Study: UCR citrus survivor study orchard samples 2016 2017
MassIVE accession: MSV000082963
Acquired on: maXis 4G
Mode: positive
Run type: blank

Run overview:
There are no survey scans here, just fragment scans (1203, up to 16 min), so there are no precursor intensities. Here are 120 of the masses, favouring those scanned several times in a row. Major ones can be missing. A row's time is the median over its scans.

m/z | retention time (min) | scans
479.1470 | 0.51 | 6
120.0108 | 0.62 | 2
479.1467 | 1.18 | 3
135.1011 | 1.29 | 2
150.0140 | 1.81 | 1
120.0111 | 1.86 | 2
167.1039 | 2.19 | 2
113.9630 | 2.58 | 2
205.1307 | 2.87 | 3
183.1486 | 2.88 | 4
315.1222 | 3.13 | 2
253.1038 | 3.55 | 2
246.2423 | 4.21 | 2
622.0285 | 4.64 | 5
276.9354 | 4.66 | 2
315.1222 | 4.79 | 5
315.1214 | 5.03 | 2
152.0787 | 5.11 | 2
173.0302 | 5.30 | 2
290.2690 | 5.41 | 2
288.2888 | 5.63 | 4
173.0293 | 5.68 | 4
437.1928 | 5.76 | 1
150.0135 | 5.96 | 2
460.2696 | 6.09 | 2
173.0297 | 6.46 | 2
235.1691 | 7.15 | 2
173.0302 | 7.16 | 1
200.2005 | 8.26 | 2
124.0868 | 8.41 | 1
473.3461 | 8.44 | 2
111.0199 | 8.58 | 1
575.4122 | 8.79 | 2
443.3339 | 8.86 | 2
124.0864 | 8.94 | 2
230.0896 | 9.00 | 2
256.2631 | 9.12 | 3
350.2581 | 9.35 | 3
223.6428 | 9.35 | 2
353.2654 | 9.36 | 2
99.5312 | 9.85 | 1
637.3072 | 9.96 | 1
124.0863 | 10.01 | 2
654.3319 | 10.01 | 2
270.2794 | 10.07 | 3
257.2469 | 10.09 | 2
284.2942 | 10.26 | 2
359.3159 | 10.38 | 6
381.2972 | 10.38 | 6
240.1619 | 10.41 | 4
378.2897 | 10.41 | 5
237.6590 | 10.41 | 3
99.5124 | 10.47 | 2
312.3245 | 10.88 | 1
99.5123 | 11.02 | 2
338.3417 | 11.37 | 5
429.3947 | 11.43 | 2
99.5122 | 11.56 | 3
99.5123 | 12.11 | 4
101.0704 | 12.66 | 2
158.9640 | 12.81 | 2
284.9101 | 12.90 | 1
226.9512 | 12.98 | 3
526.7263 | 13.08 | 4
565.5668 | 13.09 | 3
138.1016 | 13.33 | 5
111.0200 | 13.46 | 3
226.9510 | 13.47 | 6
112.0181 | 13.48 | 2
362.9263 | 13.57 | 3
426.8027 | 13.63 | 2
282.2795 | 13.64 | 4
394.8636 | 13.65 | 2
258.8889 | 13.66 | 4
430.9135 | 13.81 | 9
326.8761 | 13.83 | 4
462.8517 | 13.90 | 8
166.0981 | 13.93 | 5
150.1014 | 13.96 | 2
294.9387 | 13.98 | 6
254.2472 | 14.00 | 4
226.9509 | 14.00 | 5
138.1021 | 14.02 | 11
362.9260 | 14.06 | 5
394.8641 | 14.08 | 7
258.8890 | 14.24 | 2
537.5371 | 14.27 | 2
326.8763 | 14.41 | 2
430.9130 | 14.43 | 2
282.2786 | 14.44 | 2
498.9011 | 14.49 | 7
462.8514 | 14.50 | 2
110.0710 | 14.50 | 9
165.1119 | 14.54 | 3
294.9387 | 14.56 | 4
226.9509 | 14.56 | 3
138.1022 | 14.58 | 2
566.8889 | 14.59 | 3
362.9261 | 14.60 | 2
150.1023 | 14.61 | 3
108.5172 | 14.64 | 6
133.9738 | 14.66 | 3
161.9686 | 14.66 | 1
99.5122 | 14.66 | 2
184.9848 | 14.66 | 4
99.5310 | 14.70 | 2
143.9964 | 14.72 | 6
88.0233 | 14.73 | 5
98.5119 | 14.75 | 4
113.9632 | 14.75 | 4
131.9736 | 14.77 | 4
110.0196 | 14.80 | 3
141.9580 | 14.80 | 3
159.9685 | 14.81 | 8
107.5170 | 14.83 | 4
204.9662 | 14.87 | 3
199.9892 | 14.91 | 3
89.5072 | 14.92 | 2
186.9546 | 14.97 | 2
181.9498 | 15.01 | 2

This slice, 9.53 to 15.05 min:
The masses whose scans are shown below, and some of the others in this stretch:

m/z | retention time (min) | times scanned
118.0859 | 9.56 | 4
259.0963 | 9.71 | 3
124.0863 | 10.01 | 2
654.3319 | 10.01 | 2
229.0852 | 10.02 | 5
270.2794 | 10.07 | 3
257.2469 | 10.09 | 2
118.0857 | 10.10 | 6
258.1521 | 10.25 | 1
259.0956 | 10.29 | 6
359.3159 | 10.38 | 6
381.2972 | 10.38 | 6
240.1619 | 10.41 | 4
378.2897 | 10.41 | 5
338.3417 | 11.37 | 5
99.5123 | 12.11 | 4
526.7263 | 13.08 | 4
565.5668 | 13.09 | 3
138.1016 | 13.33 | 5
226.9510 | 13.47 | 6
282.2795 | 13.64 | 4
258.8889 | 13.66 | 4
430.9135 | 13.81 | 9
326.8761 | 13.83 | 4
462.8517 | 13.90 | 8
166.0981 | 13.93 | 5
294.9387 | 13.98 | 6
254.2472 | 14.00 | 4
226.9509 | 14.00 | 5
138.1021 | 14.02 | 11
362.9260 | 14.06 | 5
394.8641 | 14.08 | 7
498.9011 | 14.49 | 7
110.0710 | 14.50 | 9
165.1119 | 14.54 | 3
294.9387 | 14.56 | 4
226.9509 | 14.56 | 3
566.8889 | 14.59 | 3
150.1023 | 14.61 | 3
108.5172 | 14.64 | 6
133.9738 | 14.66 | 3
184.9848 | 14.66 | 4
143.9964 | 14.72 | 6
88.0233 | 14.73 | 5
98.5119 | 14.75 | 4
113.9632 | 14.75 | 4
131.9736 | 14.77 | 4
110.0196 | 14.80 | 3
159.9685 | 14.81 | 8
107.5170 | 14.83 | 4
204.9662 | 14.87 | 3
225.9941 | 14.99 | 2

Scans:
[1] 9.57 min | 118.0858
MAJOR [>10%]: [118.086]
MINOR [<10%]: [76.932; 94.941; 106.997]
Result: Ion formula C5H12NO2+; adduct and structure open. A better scan would help confirm this.

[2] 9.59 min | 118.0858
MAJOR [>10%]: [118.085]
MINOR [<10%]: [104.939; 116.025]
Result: Ion formula C5H12NO2+; adduct and structure open. A better scan would help confirm this.

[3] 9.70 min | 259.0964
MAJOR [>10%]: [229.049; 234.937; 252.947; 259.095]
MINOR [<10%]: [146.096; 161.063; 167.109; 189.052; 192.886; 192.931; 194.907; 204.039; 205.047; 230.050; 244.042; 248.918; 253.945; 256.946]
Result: Tentative composition C15H15O4+.

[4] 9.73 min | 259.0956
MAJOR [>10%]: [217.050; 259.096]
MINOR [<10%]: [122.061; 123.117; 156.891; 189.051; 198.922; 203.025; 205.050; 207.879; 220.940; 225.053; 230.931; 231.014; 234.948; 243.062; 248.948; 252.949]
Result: Losses from the precursor: C3H6 to 217.050. Ion formula C15H15O4+; adduct and structure open. A better scan would help confirm this.

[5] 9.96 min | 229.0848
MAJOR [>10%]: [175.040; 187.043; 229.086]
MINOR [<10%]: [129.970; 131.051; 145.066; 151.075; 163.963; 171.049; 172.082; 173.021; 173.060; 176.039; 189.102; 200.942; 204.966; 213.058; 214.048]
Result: Losses from the precursor: C4H8 to 173.021. Peaks explained: 175.040 C10H7O3+, 173.060 C11H9O2+, 145.066 C10H9O+. C14H13O3+; most likely C14H12O3 as [M+H]+. No structure assigned.

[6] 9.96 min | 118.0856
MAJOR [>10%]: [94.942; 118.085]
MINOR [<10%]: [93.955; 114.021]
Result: Ion formula C5H12NO2+; adduct and structure open. A better scan would help confirm this.

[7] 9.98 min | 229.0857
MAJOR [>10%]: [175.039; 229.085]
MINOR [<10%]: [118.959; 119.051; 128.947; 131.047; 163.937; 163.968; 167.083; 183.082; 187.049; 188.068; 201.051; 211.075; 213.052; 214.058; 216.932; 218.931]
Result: Losses from the precursor: H2O to 211.075. Fragments: 211.075 C14H11O2+, 175.039 C10H7O3+. Ion formula C14H13O3+; adduct and structure open.

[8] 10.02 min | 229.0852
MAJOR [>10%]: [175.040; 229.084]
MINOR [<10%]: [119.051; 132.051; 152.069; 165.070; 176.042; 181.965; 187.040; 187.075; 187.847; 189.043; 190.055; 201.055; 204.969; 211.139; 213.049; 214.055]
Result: Losses from the precursor: C2H4 to 201.055, C2H2O to 187.075, CH2O2 + H2O to 165.070. Tentative composition C14H13O3+.

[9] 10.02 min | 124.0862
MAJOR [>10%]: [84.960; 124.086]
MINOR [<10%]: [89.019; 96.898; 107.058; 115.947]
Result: Tentative composition C6H10N3+. A better scan would help confirm this.

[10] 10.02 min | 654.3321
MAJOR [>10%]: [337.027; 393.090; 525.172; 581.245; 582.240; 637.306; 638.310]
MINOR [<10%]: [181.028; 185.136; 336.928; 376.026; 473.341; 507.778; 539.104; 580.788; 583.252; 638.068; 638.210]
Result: Losses from the precursor: NH3 to 637.306. Tentative composition C33H54NO8P2+. This spectrum alone may not be enough to confirm it. Confidence 0.67.
Candidates for C33H50O8P2 [M+NH4]+, with the chance of each: CC(C)(C)c1ccc(OP2(=O)OCC3(CO2)COP(=O)(Oc2ccc(C(C)(C)C)cc2C(C)(C)C)OC3)c(C(C)(C)C)c1 (0.34); other (0.66)

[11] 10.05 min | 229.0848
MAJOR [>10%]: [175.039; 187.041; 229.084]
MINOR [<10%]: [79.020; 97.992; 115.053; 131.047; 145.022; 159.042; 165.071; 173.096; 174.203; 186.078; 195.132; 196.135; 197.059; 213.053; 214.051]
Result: Losses from the precursor: CH4O to 197.059. Tentative composition C14H13O3+.

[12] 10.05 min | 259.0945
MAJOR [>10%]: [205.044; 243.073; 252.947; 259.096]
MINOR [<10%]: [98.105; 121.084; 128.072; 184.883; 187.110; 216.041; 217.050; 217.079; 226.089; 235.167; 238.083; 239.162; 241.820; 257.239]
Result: Tentative composition C15H15O4+. A better scan would help confirm this.

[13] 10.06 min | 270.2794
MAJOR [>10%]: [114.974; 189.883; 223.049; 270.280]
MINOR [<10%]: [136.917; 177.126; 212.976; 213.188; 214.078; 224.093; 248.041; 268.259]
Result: Tentative composition C17H36NO+. A better scan would help confirm this.

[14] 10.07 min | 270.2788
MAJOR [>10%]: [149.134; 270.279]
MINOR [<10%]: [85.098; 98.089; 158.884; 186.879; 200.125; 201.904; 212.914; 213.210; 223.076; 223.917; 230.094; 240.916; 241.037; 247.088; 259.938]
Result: Tentative composition C17H36NO+. A better scan would help confirm this.

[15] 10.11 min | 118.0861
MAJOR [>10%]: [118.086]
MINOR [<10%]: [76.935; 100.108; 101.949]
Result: Tentative composition C5H12NO2+.

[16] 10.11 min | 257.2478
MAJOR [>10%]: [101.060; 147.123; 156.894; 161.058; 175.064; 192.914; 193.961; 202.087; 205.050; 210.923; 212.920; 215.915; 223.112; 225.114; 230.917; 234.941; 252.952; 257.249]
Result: Ion formula C16H33O2+; adduct and structure open. A better scan would help confirm this. Some main peaks are unassigned, so the spectrum may be mixed.

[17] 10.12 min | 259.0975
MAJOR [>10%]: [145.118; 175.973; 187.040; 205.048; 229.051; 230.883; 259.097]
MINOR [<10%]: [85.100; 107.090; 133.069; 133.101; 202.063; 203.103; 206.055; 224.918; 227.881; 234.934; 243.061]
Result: Ion formula C15H15O4+; adduct and structure open. A better scan would help confirm this.

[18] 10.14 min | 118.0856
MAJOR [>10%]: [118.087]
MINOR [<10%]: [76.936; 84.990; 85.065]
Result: Tentative composition C5H12NO2+.

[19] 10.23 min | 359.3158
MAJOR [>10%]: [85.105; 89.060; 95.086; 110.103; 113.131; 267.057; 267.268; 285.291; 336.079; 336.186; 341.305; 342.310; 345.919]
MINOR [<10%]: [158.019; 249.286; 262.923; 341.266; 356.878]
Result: Losses from the precursor: H2O to 341.305. Fragments: 341.305 C21H41O3+, 267.268 C18H35O+, 95.086 C7H11+. C21H43O4+; most likely C21H42O4 as [M+H]+. No structure assigned. Confidence 0.79. Likely class: Glycerolipids.

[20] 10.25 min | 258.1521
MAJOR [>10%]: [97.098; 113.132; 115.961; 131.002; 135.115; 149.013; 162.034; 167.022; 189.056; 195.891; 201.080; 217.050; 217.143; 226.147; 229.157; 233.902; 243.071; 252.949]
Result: Unassigned.

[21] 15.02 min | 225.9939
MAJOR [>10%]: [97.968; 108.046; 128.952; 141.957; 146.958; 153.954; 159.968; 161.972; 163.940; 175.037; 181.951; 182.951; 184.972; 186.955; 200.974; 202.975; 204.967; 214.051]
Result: Likely inorganic or metal-containing ion. A better scan would help confirm this. Confidence 0.75.

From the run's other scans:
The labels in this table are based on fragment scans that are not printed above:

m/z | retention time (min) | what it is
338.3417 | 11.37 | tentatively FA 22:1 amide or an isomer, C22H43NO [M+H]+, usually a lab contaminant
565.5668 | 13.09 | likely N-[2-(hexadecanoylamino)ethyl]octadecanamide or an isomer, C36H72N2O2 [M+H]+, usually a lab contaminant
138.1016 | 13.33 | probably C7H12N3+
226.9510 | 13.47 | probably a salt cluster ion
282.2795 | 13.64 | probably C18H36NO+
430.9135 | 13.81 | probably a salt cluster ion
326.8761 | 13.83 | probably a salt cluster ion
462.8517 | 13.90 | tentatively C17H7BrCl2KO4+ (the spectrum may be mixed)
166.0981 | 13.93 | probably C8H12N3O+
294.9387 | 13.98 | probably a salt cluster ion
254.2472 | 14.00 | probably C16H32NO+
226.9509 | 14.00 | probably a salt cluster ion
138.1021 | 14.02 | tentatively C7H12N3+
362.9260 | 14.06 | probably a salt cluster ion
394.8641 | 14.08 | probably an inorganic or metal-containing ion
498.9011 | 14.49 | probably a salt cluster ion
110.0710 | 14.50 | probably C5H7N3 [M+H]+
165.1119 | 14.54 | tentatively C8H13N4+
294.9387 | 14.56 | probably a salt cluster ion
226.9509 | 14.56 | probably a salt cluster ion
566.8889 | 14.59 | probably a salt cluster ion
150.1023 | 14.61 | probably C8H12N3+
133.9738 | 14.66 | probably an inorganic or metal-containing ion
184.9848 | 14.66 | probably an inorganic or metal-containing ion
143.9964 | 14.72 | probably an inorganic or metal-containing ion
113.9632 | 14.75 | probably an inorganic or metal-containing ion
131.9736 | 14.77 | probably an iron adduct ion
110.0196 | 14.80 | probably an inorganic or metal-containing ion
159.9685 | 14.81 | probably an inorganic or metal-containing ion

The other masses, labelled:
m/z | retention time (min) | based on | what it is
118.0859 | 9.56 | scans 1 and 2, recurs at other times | probably C5H12NO2+ (perhaps background, or a peak's tail)
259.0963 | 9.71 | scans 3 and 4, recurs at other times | tentatively C15H15O4+ (perhaps background, or a peak's tail)
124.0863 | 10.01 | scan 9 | tentatively C6H10N3+
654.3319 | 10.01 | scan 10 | tentatively C33H54NO8P2+
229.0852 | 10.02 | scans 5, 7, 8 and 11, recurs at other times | probably C14H12O3 [M+H]+ (perhaps background, or a peak's tail)
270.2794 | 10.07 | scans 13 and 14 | tentatively C17H36NO+
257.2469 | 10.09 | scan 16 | probably C16H33O2+ (the spectrum may be mixed)
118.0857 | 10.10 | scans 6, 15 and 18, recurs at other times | probably C5H12NO2+ (perhaps background, or a peak's tail)
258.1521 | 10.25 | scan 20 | unknown
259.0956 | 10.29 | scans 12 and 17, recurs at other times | tentatively C15H15O4+ (perhaps background, or a peak's tail)
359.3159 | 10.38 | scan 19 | probably C21H42O4 [M+H]+
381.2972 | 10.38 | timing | probably [M+Na]+ of the molecule that gives 359.3159 (C21H42O4)
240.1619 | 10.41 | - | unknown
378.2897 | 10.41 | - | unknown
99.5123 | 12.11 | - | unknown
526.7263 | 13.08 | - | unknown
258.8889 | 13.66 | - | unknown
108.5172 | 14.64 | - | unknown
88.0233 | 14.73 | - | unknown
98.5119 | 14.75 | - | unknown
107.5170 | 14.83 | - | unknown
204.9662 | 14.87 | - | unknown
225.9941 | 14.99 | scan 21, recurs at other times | probably an inorganic or metal-containing ion (perhaps background, or a peak's tail)

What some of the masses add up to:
- At 10.38 min, 2 masses probably come from one molecule, C21H42O4: 359.3159 [M+H]+ and 381.2972 [M+Na]+.